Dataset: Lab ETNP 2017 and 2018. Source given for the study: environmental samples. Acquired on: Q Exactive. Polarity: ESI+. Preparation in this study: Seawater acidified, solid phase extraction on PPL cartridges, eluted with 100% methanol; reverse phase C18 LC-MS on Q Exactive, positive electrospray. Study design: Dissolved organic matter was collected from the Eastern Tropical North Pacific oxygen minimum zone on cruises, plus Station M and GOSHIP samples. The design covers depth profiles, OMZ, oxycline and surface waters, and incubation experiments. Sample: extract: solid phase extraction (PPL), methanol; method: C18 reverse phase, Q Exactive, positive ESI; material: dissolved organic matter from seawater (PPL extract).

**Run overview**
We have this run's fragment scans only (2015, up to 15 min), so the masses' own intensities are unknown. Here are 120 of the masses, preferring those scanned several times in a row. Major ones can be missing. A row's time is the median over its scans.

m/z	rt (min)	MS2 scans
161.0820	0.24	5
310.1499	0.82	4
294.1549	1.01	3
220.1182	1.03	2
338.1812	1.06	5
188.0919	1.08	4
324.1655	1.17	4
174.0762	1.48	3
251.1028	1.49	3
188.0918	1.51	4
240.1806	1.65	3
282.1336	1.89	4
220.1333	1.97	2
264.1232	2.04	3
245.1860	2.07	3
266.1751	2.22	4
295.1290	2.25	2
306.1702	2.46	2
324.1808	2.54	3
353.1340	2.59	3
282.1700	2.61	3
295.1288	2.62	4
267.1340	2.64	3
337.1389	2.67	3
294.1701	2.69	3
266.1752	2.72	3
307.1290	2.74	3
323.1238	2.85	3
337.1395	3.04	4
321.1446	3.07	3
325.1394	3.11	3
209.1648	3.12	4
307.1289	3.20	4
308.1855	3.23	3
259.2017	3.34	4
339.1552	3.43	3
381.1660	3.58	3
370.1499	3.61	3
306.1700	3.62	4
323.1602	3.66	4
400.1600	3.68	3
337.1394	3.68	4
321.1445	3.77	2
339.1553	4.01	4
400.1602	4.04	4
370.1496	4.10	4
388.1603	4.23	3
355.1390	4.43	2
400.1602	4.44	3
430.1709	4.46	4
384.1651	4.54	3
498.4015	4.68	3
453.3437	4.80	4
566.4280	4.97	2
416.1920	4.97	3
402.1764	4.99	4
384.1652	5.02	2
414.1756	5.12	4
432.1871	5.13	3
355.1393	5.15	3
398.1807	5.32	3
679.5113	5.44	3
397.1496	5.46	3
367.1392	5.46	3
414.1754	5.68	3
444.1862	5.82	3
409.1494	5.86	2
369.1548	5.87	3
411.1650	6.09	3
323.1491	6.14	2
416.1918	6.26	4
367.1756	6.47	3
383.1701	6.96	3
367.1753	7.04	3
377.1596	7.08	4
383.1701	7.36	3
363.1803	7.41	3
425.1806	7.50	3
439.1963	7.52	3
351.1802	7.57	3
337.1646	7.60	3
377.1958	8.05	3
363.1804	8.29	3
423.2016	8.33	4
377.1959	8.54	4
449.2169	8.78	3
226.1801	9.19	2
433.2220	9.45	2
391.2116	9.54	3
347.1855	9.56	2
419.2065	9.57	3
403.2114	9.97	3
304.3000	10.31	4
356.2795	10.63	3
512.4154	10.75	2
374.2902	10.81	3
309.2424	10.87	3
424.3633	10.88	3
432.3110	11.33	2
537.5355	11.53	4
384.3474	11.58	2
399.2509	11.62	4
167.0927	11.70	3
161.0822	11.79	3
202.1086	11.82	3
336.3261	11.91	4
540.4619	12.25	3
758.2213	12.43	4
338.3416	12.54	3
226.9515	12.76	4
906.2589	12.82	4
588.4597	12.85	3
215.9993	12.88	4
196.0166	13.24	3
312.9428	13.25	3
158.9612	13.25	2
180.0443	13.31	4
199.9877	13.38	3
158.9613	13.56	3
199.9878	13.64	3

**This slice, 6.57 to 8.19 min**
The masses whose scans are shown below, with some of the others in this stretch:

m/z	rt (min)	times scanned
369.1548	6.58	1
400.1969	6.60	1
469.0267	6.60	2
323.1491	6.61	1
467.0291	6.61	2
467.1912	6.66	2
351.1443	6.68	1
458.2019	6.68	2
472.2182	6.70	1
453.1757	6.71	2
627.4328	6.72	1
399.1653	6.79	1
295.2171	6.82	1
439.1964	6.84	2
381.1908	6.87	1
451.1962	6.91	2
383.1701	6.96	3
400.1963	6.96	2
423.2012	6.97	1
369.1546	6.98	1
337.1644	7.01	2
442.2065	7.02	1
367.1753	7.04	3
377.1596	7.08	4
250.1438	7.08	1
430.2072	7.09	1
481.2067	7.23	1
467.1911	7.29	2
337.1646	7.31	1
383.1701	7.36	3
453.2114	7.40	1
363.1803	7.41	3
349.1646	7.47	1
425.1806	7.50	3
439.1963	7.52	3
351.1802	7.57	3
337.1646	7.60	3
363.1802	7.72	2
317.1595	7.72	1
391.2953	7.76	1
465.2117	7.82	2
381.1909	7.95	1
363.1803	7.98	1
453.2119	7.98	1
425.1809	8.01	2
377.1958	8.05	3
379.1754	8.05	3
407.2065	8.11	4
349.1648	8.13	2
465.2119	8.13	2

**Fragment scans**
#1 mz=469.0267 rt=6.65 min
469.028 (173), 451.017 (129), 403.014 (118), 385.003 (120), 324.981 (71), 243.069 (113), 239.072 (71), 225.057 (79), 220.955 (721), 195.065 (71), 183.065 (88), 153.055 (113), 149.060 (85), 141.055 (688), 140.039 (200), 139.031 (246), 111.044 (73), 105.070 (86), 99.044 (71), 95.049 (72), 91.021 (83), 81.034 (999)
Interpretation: Precursor loses H2O to 451.017. Low-mass fragments fit 153.055 C8H9O3+, 141.055 C7H9O3+, 111.044 C6H7O2+, 105.070 C8H9+, 99.044 C5H7O2+, 95.049 C6H7O+, 81.034 C5H5O+. No formula scored well. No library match.

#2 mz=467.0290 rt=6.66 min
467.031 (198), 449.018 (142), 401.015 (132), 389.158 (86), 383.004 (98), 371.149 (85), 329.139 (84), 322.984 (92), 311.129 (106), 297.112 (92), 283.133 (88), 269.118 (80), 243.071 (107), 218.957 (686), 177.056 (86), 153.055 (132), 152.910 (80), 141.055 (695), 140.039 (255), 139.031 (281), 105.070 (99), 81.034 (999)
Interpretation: Precursor loses H2O to 449.018. Low-mass fragments fit 153.055 C8H9O3+, 141.055 C7H9O3+, 105.070 C8H9+, 81.034 C5H5O+. No formula scored well. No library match.

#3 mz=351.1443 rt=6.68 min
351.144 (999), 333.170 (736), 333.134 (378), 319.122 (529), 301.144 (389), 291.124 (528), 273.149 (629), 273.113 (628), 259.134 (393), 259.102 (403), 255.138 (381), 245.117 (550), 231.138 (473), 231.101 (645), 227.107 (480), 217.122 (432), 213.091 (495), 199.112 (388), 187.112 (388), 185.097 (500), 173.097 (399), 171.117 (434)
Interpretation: C18H23O7+; most likely C18H22O7 as [M+H]+. No structure assigned. Estimated probability 0.89.
Peaks:
  351.144 C18H23O7+ precursor
  333.134 C18H21O6+
  273.149 C17H21O3+
  273.113 C16H17O4+
  255.138 C17H19O2+
  245.117 C15H17O3+
  231.138 C15H19O2+
  231.101 C14H15O3+
  227.107 C15H15O2+
  217.122 C14H17O2+
  213.091 C14H13O2+
  199.112 C14H15O+
  187.112 C13H15O+
  185.097 C13H13O+
  173.097 C12H13O+
  171.117 C13H15+

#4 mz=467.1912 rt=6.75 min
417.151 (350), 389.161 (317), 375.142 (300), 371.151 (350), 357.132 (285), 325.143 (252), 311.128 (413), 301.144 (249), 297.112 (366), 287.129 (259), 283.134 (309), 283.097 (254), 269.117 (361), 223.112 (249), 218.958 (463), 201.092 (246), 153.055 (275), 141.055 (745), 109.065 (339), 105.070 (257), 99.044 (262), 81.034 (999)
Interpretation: C23H31O10+; most likely C23H30O10 as [M+H]+. No structure assigned. This scan alone may not settle the call. Estimated probability 0.80.
Peaks:
  389.161 C21H25O7+
  357.132 C20H21O6+
  325.143 C20H21O4+
  301.144 C18H21O4+
  287.129 C17H19O4+
  283.134 C18H19O3+
  269.117 C17H17O3+
  223.112 C16H15O+
  201.092 C13H13O2+
  153.055 C8H9O3+
  141.055 C7H9O3+
  109.065 C7H9O+
  105.070 C8H9+
  99.044 C5H7O2+
  81.034 C5H5O+

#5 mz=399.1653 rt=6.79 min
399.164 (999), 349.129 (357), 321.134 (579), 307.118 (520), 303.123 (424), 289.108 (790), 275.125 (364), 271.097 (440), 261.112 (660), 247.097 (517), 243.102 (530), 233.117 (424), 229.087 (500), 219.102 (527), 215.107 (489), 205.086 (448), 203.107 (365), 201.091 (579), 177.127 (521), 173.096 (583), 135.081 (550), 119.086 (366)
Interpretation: C19H27O9+; most likely C19H26O9 as [M+H]+. No structure assigned. Estimated probability 0.92.
Peaks:
  399.164 C19H27O9+ precursor
  349.129 C18H21O7+
  321.134 C17H21O6+
  307.118 C16H19O6+
  303.123 C17H19O5+
  289.108 C16H17O5+
  271.097 C16H15O4+
  261.112 C15H17O4+
  247.097 C14H15O4+
  233.117 C14H17O3+
  219.102 C13H15O3+
  215.107 C14H15O2+
  205.086 C12H13O3+
  203.107 C13H15O2+
  201.091 C13H13O2+
  177.127 C12H17O+
  173.096 C12H13O+
  135.081 C9H11O+
  119.086 C9H11+

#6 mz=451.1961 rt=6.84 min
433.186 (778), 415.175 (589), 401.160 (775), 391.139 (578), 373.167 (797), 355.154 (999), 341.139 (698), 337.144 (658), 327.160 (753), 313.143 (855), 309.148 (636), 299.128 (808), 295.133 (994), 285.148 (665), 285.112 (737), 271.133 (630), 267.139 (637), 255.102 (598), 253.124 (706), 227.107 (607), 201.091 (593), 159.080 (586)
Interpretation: Tentative composition C23H31O9+. Estimated probability 0.89.
Peaks:
  433.186 C23H29O8+
  415.175 C23H27O7+
  401.160 C22H25O7+
  391.139 C20H23O8+
  355.154 C21H23O5+
  341.139 C20H21O5+
  337.144 C21H21O4+
  327.160 C20H23O4+
  313.143 C19H21O4+
  309.148 C20H21O3+
  299.128 C18H19O4+
  285.148 C18H21O3+
  285.112 C17H17O4+
  271.133 C17H19O3+
  267.139 C18H19O2+
  255.102 C16H15O3+
  227.107 C15H15O2+
  201.091 C13H13O2+
  159.080 C11H11O+

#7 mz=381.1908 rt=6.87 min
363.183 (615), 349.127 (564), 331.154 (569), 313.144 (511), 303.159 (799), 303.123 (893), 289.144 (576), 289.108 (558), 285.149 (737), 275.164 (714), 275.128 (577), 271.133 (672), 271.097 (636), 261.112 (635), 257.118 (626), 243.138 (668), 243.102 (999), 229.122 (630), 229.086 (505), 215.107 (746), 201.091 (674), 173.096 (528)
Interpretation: C20H29O7+; most likely C20H28O7 as [M+H]+. No structure assigned. Estimated probability 0.95.
Peaks:
  331.154 C19H23O5+
  313.144 C19H21O4+
  303.159 C18H23O4+
  303.123 C17H19O5+
  289.144 C17H21O4+
  285.149 C18H21O3+
  275.164 C17H23O3+
  275.128 C16H19O4+
  271.133 C17H19O3+
  261.112 C15H17O4+
  243.138 C16H19O2+
  229.122 C15H17O2+
  215.107 C14H15O2+
  201.091 C13H13O2+
  173.096 C12H13O+

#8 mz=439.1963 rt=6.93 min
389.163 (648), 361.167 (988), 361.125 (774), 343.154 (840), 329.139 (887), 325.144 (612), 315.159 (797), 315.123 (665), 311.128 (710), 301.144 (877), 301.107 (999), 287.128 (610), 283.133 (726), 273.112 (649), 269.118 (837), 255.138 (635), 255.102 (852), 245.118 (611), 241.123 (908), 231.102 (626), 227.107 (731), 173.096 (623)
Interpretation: Tentative composition C22H31O9+. Estimated probability 0.90.
Peaks:
  343.154 C20H23O5+
  329.139 C19H21O5+
  325.144 C20H21O4+
  315.159 C19H23O4+
  311.128 C19H19O4+
  301.144 C18H21O4+
  287.128 C17H19O4+
  273.112 C16H17O4+
  255.138 C17H19O2+
  245.118 C15H17O3+
  241.123 C16H17O2+
  231.102 C14H15O3+
  227.107 C15H15O2+
  173.096 C12H13O+

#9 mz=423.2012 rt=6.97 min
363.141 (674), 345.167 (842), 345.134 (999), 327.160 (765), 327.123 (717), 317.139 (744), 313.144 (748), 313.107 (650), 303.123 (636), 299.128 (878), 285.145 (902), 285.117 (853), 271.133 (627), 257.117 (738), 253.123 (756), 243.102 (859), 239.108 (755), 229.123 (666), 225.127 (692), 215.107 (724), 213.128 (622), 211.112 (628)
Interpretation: Probably not a sample metabolite as such: calcium adduct ion, CaC16H35N2O8+. Estimated probability 0.58.

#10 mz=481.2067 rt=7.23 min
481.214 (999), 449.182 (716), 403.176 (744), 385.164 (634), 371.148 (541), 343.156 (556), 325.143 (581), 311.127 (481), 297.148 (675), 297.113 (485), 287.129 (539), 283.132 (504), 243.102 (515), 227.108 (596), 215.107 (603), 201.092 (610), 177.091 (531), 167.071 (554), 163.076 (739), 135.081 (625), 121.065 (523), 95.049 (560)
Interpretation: Tentative composition C24H33O10+. Another ion of the same compound would help confirm this. Estimated probability 0.79.
Peaks:
  449.182 C23H29O9+
  403.176 C22H27O7+
  385.164 C22H25O6+
  371.148 C21H23O6+
  297.148 C19H21O3+
  287.129 C17H19O4+
  283.132 C18H19O3+
  243.102 C15H15O3+
  215.107 C14H15O2+
  201.092 C13H13O2+
  177.091 C11H13O2+
  167.071 C9H11O3+
  163.076 C10H11O2+
  135.081 C9H11O+
  121.065 C8H9O+
  95.049 C6H7O+

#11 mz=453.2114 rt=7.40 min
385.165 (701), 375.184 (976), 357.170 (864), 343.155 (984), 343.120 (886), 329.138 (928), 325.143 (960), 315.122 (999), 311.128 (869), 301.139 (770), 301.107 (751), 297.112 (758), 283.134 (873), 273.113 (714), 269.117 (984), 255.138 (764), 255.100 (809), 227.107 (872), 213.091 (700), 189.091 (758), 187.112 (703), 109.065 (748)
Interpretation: Composition C23H33O9+; not identified further. Another ion of the same compound would help confirm this. Estimated probability 0.93.
Peaks:
  385.165 C22H25O6+
  357.170 C21H25O5+
  343.155 C20H23O5+
  325.143 C20H21O4+
  273.113 C16H17O4+
  255.138 C17H19O2+
  227.107 C15H15O2+
  213.091 C14H13O2+
  189.091 C12H13O2+
  187.112 C13H15O+
  109.065 C7H9O+

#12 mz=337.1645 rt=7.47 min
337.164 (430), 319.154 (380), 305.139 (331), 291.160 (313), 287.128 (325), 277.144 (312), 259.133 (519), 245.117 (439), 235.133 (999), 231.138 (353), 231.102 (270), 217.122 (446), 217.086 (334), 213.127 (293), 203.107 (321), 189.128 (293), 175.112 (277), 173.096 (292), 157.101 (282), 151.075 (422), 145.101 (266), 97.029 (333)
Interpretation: Composition C18H25O6+; not identified further. Estimated probability 1.00.
Peaks:
  337.164 C18H25O6+ precursor
  319.154 C18H23O5+
  305.139 C17H21O5+
  291.160 C17H23O4+
  287.128 C17H19O4+
  277.144 C16H21O4+
  259.133 C16H19O3+
  245.117 C15H17O3+
  235.133 C14H19O3+
  231.138 C15H19O2+
  231.102 C14H15O3+
  217.122 C14H17O2+
  217.086 C13H13O3+
  213.127 C15H17O+
  203.107 C13H15O2+
  189.128 C13H17O+
  175.112 C12H15O+
  173.096 C12H13O+
  157.101 C12H13+
  151.075 C9H11O2+
  145.101 C11H13+
  97.029 C5H5O2+

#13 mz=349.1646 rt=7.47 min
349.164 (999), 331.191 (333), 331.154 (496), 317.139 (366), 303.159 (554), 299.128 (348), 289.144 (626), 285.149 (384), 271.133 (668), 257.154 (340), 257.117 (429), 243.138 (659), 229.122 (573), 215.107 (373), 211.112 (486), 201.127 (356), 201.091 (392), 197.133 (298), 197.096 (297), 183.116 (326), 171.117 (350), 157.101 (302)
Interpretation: Composition C19H25O6+; not identified further. Estimated probability 1.00.
Peaks:
  349.164 C19H25O6+ precursor
  331.154 C19H23O5+
  317.139 C18H21O5+
  303.159 C18H23O4+
  299.128 C18H19O4+
  289.144 C17H21O4+
  285.149 C18H21O3+
  271.133 C17H19O3+
  257.154 C17H21O2+
  257.117 C16H17O3+
  243.138 C16H19O2+
  229.122 C15H17O2+
  215.107 C14H15O2+
  211.112 C15H15O+
  201.127 C14H17O+
  201.091 C13H13O2+
  197.133 C15H17+
  197.096 C14H13O+
  183.116 C14H15+
  171.117 C13H15+
  157.101 C12H13+

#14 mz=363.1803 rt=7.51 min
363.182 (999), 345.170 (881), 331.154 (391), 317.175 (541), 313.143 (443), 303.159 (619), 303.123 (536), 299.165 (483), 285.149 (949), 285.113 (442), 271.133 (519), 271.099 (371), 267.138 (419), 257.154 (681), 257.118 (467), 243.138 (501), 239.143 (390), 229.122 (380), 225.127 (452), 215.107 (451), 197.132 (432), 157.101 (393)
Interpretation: Composition C20H27O6+; not identified further. Estimated probability 1.00.
Peaks:
  363.182 C20H27O6+ precursor
  345.170 C20H25O5+
  331.154 C19H23O5+
  317.175 C19H25O4+
  313.143 C19H21O4+
  303.159 C18H23O4+
  303.123 C17H19O5+
  299.165 C19H23O3+
  285.149 C18H21O3+
  285.113 C17H17O4+
  271.133 C17H19O3+
  267.138 C18H19O2+
  257.154 C17H21O2+
  257.118 C16H17O3+
  243.138 C16H19O2+
  239.143 C17H19O+
  229.122 C15H17O2+
  225.127 C16H17O+
  215.107 C14H15O2+
  197.132 C15H17+
  157.101 C12H13+

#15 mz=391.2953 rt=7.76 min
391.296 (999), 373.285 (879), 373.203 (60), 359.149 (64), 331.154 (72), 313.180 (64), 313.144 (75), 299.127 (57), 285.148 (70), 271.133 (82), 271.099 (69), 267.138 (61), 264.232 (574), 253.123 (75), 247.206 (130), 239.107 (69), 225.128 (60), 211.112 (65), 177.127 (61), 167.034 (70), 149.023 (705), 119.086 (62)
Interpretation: Composition C23H39N2O3+; not identified further. Estimated probability 0.91.
Peaks:
  391.296 C23H39N2O3+ precursor
  373.285 C23H37N2O2+
  264.232 C17H30NO+
  247.206 C17H27O+
  211.112 C15H15O+
  177.127 C12H17O+
  149.023 C8H5O3+
  119.086 C9H11+

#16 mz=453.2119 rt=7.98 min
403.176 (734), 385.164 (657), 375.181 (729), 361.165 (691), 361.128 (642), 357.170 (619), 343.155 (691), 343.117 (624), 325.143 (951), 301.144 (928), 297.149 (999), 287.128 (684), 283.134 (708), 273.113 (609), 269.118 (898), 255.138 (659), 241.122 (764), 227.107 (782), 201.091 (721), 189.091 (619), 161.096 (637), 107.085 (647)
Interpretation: Tentative composition C23H33O9+. Estimated probability 0.70.
Peaks:
  403.176 C22H27O7+
  385.164 C22H25O6+
  375.181 C21H27O6+
  361.165 C20H25O6+
  357.170 C21H25O5+
  343.155 C20H23O5+
  325.143 C20H21O4+
  301.144 C18H21O4+
  287.128 C17H19O4+
  273.113 C16H17O4+
  255.138 C17H19O2+
  241.122 C16H17O2+
  227.107 C15H15O2+
  201.091 C13H13O2+
  189.091 C12H13O2+
  161.096 C11H13O+
  107.085 C8H11+

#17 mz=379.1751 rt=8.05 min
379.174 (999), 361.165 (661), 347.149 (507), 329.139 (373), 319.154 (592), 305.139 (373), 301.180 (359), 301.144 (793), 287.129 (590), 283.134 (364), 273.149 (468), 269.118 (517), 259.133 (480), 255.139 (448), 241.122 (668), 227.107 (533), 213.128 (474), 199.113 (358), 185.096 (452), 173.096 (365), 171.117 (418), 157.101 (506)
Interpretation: C20H27O7+; most likely C20H26O7 as [M+H]+. No structure assigned. Estimated probability 0.88.
Peaks:
  379.174 C20H27O7+ precursor
  361.165 C20H25O6+
  347.149 C19H23O6+
  329.139 C19H21O5+
  319.154 C18H23O5+
  305.139 C17H21O5+
  301.180 C19H25O3+
  301.144 C18H21O4+
  287.129 C17H19O4+
  283.134 C18H19O3+
  273.149 C17H21O3+
  269.118 C17H17O3+
  259.133 C16H19O3+
  255.139 C17H19O2+
  241.122 C16H17O2+
  227.107 C15H15O2+
  213.128 C15H17O+
  199.113 C14H15O+
  185.096 C13H13O+
  173.096 C12H13O+
  171.117 C13H15+
  157.101 C12H13+

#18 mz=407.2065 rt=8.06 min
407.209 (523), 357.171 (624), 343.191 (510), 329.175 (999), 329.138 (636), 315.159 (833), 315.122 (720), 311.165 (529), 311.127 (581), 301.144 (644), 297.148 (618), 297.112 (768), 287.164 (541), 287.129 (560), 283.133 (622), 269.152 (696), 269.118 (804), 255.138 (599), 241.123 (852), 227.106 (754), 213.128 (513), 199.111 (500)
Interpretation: C22H31O7+; most likely C22H30O7 as [M+H]+. No structure assigned. Estimated probability 0.92.
Peaks:
  407.209 C22H31O7+ precursor
  357.171 C21H25O5+
  343.191 C21H27O4+
  329.175 C20H25O4+
  329.138 C19H21O5+
  315.159 C19H23O4+
  311.165 C20H23O3+
  311.127 C19H19O4+
  301.144 C18H21O4+
  297.148 C19H21O3+
  287.164 C18H23O3+
  287.129 C17H19O4+
  255.138 C17H19O2+
  241.123 C16H17O2+
  227.106 C15H15O2+
  213.128 C15H17O+
  199.111 C14H15O+

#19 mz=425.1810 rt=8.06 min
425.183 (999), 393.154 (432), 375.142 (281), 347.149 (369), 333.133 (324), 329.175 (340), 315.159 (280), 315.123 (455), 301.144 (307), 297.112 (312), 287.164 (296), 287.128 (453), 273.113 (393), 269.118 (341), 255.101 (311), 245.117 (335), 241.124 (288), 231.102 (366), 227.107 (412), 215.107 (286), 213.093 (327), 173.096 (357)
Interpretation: Composition C21H29O9+; not identified further. Estimated probability 1.00.
Peaks:
  425.183 C21H29O9+ precursor
  393.154 C20H25O8+
  347.149 C19H23O6+
  333.133 C18H21O6+
  329.175 C20H25O4+
  315.159 C19H23O4+
  315.123 C18H19O5+
  301.144 C18H21O4+
  297.112 C18H17O4+
  287.164 C18H23O3+
  287.128 C17H19O4+
  273.113 C16H17O4+
  245.117 C15H17O3+
  231.102 C14H15O3+
  227.107 C15H15O2+
  215.107 C14H15O2+
  173.096 C12H13O+

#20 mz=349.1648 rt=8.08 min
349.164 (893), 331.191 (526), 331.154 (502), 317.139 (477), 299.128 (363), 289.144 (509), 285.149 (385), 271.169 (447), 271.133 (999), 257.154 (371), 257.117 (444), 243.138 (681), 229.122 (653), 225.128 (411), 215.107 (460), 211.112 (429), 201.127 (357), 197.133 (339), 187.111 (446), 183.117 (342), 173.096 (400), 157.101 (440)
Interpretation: Composition C19H25O6+; not identified further. Estimated probability 1.00.
Peaks:
  349.164 C19H25O6+ precursor
  331.154 C19H23O5+
  317.139 C18H21O5+
  299.128 C18H19O4+
  289.144 C17H21O4+
  285.149 C18H21O3+
  271.169 C18H23O2+
  271.133 C17H19O3+
  257.154 C17H21O2+
  257.117 C16H17O3+
  243.138 C16H19O2+
  229.122 C15H17O2+
  225.128 C16H17O+
  215.107 C14H15O2+
  211.112 C15H15O+
  201.127 C14H17O+
  197.133 C15H17+
  187.111 C13H15O+
  183.117 C14H15+
  173.096 C12H13O+
  157.101 C12H13+

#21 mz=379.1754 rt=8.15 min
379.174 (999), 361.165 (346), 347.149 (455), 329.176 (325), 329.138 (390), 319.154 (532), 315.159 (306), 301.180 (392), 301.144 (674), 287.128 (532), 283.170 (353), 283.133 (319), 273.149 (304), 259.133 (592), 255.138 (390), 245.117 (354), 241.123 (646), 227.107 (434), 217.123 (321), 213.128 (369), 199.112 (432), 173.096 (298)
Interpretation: C20H27O7+; most likely C20H26O7 as [M+H]+. No structure assigned. Estimated probability 0.89.
Peaks:
  379.174 C20H27O7+ precursor
  361.165 C20H25O6+
  347.149 C19H23O6+
  329.138 C19H21O5+
  319.154 C18H23O5+
  315.159 C19H23O4+
  301.180 C19H25O3+
  301.144 C18H21O4+
  287.128 C17H19O4+
  283.170 C19H23O2+
  283.133 C18H19O3+
  273.149 C17H21O3+
  259.133 C16H19O3+
  255.138 C17H19O2+
  245.117 C15H17O3+
  241.123 C16H17O2+
  227.107 C15H15O2+
  217.123 C14H17O2+
  213.128 C15H17O+
  199.112 C14H15O+
  173.096 C12H13O+

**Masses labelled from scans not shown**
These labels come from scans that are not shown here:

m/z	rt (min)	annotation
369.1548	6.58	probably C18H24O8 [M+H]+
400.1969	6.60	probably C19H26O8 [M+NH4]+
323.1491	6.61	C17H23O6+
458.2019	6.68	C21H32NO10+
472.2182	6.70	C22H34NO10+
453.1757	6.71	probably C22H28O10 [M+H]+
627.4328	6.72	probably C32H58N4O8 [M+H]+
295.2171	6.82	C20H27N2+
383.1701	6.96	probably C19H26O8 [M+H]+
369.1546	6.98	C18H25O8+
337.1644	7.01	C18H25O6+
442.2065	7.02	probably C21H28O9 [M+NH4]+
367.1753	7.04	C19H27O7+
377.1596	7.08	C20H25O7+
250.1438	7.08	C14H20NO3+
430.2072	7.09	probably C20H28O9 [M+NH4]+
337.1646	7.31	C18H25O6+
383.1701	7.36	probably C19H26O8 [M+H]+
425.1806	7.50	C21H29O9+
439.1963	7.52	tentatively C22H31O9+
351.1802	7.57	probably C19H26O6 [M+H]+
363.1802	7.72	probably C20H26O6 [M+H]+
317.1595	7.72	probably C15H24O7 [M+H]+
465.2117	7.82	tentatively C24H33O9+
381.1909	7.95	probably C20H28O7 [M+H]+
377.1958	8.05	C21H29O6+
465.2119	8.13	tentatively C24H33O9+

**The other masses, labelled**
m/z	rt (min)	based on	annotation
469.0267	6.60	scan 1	unassigned
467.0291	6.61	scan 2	unassigned
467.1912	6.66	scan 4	probably C23H30O10 [M+H]+
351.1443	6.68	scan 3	probably C18H22O7 [M+H]+
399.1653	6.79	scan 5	probably C19H26O9 [M+H]+
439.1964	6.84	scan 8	tentatively C22H31O9+
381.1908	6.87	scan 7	probably C20H28O7 [M+H]+
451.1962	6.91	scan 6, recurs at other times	tentatively C23H31O9+ (perhaps background, or a peak's tail)
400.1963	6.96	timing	probably [M+NH4]+ of the molecule that gives 383.1701 (C19H26O8)
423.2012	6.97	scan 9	probably a calcium adduct ion
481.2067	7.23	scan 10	tentatively C24H33O10+
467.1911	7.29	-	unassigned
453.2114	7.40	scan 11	probably C23H33O9+
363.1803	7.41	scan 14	C20H27O6+
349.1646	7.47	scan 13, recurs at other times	C19H25O6+ (perhaps background, or a peak's tail)
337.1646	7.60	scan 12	C18H25O6+
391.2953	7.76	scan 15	C23H39N2O3+
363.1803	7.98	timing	probably [M+H-H2O]+ of the molecule that gives 381.1909 (C20H28O7)
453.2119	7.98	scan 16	tentatively C23H33O9+
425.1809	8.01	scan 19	C21H29O9+
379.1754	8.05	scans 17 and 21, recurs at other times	probably C20H26O7 [M+H]+ (perhaps background, or a peak's tail)
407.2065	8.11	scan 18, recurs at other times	probably C22H30O7 [M+H]+ (perhaps background, or a peak's tail)
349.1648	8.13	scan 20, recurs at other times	C19H25O6+ (perhaps background, or a peak's tail)

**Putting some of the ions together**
- At 6.96 min, 2 masses probably come from one molecule, C19H26O8: 383.1701 [M+H]+ and 400.1963 [M+NH4]+.
- At 7.95 min, 2 masses probably come from one molecule, C20H28O7: 381.1909 [M+H]+ and 363.1803 [M+H-H2O]+.